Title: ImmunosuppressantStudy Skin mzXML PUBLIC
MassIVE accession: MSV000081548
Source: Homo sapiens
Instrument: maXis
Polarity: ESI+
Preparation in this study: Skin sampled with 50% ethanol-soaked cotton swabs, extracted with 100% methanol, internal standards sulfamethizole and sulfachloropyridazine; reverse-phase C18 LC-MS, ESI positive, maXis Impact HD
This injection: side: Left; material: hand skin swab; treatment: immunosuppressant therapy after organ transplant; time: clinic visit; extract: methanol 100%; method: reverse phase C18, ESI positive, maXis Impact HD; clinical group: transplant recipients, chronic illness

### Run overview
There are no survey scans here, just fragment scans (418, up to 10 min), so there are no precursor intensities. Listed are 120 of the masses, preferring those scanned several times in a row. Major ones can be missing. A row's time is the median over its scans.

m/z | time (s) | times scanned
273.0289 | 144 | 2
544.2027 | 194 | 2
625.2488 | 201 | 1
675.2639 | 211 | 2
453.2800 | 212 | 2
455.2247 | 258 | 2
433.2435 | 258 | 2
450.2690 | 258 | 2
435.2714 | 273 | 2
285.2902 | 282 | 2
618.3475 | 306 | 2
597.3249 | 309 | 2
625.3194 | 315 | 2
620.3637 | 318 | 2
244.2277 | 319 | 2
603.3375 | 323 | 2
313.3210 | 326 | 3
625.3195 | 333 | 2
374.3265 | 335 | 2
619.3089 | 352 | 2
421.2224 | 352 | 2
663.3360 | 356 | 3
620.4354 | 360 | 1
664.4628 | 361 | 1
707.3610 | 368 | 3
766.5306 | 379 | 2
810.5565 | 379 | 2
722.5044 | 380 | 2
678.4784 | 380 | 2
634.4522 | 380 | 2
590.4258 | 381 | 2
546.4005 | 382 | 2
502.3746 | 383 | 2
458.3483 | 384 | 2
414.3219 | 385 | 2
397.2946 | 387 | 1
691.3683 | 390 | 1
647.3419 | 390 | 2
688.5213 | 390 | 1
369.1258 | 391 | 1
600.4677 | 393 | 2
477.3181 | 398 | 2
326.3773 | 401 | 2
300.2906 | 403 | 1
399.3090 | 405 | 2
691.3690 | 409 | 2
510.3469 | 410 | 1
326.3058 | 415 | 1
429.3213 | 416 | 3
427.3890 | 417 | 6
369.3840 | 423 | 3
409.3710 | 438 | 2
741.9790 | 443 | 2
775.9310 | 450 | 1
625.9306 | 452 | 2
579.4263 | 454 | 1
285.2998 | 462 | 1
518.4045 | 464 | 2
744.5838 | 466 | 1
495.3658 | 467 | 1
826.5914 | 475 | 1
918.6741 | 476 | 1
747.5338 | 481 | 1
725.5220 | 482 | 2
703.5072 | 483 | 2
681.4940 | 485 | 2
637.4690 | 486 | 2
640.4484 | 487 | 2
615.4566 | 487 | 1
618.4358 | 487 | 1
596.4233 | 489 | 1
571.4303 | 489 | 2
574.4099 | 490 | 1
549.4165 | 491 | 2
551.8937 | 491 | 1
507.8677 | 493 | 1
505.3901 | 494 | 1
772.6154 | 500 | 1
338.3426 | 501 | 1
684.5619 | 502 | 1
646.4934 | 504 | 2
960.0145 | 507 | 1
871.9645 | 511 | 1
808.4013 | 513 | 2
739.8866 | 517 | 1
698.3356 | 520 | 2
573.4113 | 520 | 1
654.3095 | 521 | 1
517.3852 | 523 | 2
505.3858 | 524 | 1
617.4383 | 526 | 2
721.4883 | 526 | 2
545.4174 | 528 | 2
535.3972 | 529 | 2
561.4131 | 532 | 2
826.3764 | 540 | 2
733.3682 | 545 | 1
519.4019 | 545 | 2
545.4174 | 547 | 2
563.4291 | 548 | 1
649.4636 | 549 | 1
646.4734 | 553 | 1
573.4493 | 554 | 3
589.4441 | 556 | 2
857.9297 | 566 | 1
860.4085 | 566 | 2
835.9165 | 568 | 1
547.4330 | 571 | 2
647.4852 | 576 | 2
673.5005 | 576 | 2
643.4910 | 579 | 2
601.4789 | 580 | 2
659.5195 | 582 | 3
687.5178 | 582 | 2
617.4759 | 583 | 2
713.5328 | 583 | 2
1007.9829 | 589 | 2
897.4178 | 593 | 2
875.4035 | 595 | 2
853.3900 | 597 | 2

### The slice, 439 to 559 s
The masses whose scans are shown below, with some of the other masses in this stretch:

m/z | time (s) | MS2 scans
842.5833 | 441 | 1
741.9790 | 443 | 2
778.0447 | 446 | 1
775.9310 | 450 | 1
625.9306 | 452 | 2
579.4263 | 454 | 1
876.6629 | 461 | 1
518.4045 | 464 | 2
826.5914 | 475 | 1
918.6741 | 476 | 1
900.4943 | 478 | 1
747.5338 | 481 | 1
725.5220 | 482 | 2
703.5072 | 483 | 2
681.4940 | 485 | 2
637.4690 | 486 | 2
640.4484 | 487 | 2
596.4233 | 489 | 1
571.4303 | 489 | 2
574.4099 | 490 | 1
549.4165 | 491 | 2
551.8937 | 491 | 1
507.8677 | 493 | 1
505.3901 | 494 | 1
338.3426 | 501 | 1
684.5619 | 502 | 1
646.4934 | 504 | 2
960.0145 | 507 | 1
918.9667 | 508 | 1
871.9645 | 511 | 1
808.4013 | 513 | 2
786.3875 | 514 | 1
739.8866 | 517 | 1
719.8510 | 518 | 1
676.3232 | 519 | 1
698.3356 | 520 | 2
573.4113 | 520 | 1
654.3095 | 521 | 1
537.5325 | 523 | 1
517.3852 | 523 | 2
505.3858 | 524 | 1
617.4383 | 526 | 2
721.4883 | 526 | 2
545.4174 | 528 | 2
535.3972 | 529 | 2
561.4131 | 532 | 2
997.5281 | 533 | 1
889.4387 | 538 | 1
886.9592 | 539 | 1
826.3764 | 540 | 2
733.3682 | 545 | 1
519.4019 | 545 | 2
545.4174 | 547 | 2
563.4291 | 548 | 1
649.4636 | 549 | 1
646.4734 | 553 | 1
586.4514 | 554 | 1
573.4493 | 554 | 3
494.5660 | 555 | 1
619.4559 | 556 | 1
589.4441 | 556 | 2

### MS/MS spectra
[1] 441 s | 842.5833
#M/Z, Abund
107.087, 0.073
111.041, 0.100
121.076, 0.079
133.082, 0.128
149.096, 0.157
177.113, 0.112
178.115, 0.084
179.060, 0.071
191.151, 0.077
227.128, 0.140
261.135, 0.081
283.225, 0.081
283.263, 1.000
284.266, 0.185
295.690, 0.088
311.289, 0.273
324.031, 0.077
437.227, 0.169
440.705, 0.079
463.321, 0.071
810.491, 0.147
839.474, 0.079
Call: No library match. No formula scored well. Fragments with one fitting formula: 121.076 C7H9N2+.

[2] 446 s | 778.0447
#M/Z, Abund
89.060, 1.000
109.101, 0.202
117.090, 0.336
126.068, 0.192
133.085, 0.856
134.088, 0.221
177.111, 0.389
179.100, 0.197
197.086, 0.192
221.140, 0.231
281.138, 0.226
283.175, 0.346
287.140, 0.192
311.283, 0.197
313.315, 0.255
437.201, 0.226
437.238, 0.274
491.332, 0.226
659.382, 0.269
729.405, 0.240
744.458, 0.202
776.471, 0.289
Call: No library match. No formula scored well. Fragments with one fitting formula: 109.101 C8H13+, 89.060 C4H9O2+. Possible markers: 89.060 (polyethylene glycol unit).

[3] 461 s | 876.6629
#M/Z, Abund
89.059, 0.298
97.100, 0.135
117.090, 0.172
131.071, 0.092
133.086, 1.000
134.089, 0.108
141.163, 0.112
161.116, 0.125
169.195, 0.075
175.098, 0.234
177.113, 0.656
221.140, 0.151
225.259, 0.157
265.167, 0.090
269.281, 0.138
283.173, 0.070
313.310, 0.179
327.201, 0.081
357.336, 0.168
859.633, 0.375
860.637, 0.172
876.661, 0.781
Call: Ion formula C44H94NO15+; adduct and structure open.
Annotated peaks:
876.661: precursor
859.633: C44H91O15+ (NH3 lost)
357.336: C22H45O3+
327.201: C14H31O8+
313.310: C20H41O2+
225.259: C16H33+
221.140: C10H21O5+
175.098: C11H13NO+•
169.195: C12H25+
131.071: C6H11O3+
97.100: C7H13+
89.059: C4H9O2+

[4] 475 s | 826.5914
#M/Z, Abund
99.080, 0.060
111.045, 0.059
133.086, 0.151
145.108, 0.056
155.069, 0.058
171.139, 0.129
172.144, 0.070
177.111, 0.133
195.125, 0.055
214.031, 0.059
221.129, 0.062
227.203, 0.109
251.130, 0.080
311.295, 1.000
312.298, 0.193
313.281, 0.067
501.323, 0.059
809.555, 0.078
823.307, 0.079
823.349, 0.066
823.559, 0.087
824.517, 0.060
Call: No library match. No formula scored well. Fragments with one fitting formula: 171.139 C10H19O2+, 111.045 C6H7O2+.

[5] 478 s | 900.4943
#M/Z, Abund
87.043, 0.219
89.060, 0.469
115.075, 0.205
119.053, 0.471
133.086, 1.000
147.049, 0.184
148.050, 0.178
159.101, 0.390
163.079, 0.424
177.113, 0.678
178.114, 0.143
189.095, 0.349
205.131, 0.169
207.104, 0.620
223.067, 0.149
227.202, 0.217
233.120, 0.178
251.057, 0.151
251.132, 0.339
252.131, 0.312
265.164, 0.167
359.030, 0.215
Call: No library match. No formula scored well. Fragments with one fitting formula: 89.060 C4H9O2+. Possible markers: 89.060 (polyethylene glycol unit).

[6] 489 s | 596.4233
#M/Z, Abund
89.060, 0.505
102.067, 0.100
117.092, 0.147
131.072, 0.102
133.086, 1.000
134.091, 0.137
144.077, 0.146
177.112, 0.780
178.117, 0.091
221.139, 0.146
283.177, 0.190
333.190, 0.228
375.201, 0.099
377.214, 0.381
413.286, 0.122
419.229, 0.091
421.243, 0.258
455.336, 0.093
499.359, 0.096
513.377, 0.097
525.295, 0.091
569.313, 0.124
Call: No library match. No formula scored well. Fragments with one fitting formula: 117.092 C6H13O2+, 89.060 C4H9O2+. Possible markers: 89.060 (polyethylene glycol unit).

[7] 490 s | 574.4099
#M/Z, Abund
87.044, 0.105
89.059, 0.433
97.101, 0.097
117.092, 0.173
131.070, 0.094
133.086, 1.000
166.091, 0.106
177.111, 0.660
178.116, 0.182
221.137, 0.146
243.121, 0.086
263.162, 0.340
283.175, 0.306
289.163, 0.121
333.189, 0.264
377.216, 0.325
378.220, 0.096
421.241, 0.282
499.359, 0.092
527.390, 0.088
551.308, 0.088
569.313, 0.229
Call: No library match. No formula scored well. Fragments with one fitting formula: 117.092 C6H13O2+, 97.101 C7H13+, 89.059 C4H9O2+, 87.044 C4H7O2+. Possible markers: 89.059 (polyethylene glycol unit).

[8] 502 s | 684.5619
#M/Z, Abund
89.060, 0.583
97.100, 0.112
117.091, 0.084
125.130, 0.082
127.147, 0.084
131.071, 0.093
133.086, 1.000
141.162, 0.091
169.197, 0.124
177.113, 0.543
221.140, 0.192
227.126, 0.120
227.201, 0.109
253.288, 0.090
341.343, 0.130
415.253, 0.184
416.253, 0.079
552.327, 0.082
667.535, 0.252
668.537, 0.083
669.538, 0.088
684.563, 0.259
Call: Likely formula C36H74O10 ([M+NH4]+, ion C36H78NO10+). Likely class: Organooxygen compounds.
Ranked candidates for C36H74O10 [M+NH4]+:
CCCCCCCCCCCCCCCCCCOCCOCCOCCOCCOCCOCCOCCOCCOCCO, p=0.50
something else, p=0.50
Annotated peaks:
684.563: precursor
667.535: C36H75O10+ (NH3 lost)
415.253: C18H39O10+
341.343: C22H45O2+
253.288: C18H37+
227.201: C14H27O2+
131.071: C6H11O3+
117.091: C6H13O2+

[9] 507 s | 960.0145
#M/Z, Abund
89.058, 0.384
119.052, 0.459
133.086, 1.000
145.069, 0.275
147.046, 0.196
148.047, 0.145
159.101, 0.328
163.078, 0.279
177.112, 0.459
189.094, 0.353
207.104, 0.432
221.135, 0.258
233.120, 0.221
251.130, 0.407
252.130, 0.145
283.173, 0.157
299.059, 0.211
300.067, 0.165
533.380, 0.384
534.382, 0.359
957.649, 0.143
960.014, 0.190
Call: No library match. No formula scored well.

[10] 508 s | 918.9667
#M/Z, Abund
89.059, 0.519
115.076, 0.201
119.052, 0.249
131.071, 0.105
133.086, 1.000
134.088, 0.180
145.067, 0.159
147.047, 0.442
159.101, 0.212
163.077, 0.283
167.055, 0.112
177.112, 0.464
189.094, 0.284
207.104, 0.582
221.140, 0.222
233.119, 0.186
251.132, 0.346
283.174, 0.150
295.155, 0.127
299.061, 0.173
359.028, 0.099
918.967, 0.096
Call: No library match. No formula scored well. Fragments with one fitting formula: 131.071 C6H11O3+, 115.076 C6H11O2+, 89.059 C4H9O2+. Possible markers: 89.059 (polyethylene glycol unit).

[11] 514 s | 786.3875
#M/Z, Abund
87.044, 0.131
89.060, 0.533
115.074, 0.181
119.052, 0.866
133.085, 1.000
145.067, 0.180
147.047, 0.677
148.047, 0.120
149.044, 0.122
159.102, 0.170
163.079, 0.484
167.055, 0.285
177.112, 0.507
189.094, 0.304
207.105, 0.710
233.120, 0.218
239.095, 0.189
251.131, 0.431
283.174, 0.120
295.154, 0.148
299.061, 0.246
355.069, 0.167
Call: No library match. No formula scored well. Fragments with one fitting formula: 159.102 C8H15O3+, 89.060 C4H9O2+, 87.044 C4H7O2+. Possible markers: 89.060 (polyethylene glycol unit).

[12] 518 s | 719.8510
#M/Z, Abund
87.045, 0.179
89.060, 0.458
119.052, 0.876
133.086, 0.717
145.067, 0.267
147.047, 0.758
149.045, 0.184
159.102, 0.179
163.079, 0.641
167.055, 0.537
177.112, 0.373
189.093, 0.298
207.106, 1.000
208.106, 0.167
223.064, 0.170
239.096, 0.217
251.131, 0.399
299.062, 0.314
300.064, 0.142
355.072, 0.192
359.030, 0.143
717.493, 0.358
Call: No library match. No formula scored well. Fragments with one fitting formula: 89.060 C4H9O2+, 87.045 C4H7O2+. Possible markers: 89.060 (polyethylene glycol unit).

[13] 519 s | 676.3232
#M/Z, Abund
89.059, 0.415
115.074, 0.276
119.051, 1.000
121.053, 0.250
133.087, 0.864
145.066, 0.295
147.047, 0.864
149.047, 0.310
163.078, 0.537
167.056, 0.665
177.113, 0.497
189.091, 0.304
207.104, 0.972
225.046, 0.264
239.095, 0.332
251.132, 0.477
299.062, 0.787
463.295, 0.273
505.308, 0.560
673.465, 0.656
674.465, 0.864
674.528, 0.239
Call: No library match. No formula scored well. Fragments with one fitting formula: 89.059 C4H9O2+. Possible markers: 89.059 (polyethylene glycol unit).

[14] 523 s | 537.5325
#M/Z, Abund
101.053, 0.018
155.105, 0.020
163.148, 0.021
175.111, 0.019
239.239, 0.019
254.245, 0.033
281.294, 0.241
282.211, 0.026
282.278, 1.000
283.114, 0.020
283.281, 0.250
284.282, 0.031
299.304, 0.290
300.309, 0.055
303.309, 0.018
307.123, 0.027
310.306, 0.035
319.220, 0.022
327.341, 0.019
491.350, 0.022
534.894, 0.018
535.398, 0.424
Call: Best ion formula, uncertain: C34H69N2O2+. This scan alone may not settle the call.
Ranked candidates for C34H68N2O2 [M+H]+:
N-[2-(hexadecanoylamino)ethyl]hexadecanamide, CCCCCCCCCCCCCCCC(=O)NCCNC(=O)CCCCCCCCCCCCCCC, p=0.25
2-hexyl-N-[2-(2-hexyldecanoylamino)ethyl]decanamide, CCCCCCCCC(CCCCCC)C(=O)NCCNC(=O)C(CCCCCC)CCCCCCCC, p=0.03
something else, p=0.72
Annotated peaks:
299.304: C18H39N2O+
282.278: C18H36NO+
281.294: C18H37N2+

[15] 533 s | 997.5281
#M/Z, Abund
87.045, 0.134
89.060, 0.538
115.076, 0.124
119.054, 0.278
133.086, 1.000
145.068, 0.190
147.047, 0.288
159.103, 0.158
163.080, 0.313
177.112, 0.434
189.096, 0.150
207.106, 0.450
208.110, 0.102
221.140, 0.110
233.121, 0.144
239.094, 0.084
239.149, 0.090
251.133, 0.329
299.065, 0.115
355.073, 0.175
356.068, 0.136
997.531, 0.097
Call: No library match. No formula scored well. Fragments with one fitting formula: 159.103 C8H15O3+, 89.060 C4H9O2+, 87.045 C4H7O2+. Possible markers: 89.060 (polyethylene glycol unit).

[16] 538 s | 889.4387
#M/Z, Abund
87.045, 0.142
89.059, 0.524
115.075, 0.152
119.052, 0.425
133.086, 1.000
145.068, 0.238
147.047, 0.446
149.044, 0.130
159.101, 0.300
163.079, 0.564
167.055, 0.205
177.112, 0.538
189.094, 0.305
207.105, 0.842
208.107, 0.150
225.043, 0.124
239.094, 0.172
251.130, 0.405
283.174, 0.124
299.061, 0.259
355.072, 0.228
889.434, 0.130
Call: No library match. No formula scored well. Fragments with one fitting formula: 89.059 C4H9O2+, 87.045 C4H7O2+. Possible markers: 89.059 (polyethylene glycol unit).

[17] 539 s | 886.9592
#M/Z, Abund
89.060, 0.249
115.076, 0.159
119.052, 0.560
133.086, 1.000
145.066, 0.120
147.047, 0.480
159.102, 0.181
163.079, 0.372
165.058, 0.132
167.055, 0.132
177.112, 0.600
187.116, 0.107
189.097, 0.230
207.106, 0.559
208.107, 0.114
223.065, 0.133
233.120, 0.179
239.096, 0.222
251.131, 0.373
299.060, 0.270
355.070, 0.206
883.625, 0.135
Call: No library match. No formula scored well. Fragments with one fitting formula: 159.102 C8H15O3+, 115.076 C6H11O2+, 89.060 C4H9O2+. Possible markers: 89.060 (polyethylene glycol unit).

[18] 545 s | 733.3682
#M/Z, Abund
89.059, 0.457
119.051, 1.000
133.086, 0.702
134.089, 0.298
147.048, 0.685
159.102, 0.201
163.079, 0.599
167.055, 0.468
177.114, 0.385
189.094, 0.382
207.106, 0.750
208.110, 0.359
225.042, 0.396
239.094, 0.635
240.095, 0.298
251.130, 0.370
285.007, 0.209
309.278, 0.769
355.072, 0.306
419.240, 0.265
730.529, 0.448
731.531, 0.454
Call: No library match. No formula scored well. Fragments with one fitting formula: 159.102 C8H15O3+, 89.059 C4H9O2+. Possible markers: 89.059 (polyethylene glycol unit).

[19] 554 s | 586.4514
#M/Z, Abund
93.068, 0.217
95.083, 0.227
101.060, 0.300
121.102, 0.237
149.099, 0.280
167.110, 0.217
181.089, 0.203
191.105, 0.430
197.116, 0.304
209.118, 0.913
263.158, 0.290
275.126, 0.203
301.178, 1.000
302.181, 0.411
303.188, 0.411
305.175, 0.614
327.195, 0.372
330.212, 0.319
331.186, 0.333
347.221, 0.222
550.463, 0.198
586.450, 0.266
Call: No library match. No formula scored well.

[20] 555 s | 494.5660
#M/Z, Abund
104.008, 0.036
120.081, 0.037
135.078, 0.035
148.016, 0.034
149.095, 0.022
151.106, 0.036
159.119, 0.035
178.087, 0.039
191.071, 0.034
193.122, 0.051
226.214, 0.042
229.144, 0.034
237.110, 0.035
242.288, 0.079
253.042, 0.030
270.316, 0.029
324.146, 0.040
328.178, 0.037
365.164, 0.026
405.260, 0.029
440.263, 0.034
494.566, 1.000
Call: Best ion formula, uncertain: C34H72N+. This scan alone may not settle the call.

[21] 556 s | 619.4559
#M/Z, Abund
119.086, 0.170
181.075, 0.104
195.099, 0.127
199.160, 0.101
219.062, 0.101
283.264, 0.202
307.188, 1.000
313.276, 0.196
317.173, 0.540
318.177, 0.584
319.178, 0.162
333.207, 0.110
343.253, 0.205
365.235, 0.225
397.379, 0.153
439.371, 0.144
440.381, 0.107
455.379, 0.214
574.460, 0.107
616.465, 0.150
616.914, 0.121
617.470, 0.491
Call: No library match. No formula scored well. Fragments with one fitting formula: 119.086 C9H11+.

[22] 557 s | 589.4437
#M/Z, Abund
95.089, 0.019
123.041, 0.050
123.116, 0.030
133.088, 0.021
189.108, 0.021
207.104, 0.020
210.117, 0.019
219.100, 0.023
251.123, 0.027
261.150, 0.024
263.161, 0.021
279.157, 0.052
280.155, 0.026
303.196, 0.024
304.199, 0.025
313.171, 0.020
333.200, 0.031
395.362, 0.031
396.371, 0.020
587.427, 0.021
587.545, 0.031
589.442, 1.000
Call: Best ion formula, uncertain: C36H61O6+. This scan alone may not settle the call.

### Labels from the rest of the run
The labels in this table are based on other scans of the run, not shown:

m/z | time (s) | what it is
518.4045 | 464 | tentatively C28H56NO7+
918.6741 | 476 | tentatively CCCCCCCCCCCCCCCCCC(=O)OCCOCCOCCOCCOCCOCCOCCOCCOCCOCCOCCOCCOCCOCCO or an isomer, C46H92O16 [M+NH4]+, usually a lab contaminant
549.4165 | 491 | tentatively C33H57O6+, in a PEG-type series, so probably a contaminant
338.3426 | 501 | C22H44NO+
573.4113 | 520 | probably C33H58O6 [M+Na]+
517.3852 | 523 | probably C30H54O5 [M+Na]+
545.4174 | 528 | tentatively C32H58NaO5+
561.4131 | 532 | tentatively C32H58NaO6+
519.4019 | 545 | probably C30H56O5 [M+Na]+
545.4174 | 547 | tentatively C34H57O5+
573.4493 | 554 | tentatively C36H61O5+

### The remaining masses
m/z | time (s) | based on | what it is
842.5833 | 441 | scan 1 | unknown
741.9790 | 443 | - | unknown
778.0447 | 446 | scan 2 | unknown
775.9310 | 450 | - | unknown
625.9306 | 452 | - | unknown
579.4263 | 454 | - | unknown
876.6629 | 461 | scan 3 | C44H94NO15+
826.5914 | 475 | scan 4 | unknown
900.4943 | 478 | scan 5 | unknown
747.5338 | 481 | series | likely a PEG-type polymer or detergent, one of a series with steps of C2H4O
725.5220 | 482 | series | likely a PEG-type polymer or detergent, one of a series with steps of C2H4O
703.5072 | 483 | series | likely a PEG-type polymer or detergent, one of a series with steps of C2H4O
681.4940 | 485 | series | likely a PEG-type polymer or detergent, one of a series with steps of C2H4O
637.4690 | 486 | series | likely a PEG-type polymer or detergent, one of a series with steps of C2H4O
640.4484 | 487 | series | likely a PEG-type polymer or detergent, one of a series with steps of C2H4O
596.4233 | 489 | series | likely a PEG-type polymer or detergent, one of a series with steps of C2H4O
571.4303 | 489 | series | likely a PEG-type polymer or detergent, one of a series with steps of C2H4O
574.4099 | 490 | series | likely a PEG-type polymer or detergent, one of a series with steps of C2H4O
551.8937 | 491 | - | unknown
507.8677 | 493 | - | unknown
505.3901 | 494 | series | likely a PEG-type polymer or detergent, one of a series with steps of C2H4O
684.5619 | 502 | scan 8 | probably C36H74O10 [M+NH4]+
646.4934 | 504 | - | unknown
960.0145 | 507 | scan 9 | unknown
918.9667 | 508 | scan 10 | unknown
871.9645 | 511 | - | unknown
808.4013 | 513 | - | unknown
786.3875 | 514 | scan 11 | unknown
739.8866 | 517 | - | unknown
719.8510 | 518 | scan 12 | unknown
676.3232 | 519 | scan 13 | unknown
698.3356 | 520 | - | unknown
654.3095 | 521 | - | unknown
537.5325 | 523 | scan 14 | tentatively C34H69N2O2+
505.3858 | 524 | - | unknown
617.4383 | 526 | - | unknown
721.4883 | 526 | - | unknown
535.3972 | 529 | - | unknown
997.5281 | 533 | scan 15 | unknown
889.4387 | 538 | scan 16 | unknown
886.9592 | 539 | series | likely a PEG-type polymer or detergent, one of a series with steps of C2H4O
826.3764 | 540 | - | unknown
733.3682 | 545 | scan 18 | unknown
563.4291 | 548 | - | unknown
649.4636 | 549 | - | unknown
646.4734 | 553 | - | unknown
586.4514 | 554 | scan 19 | unknown
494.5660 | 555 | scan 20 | tentatively C34H72N+
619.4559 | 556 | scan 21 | unknown
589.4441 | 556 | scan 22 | tentatively C36H61O6+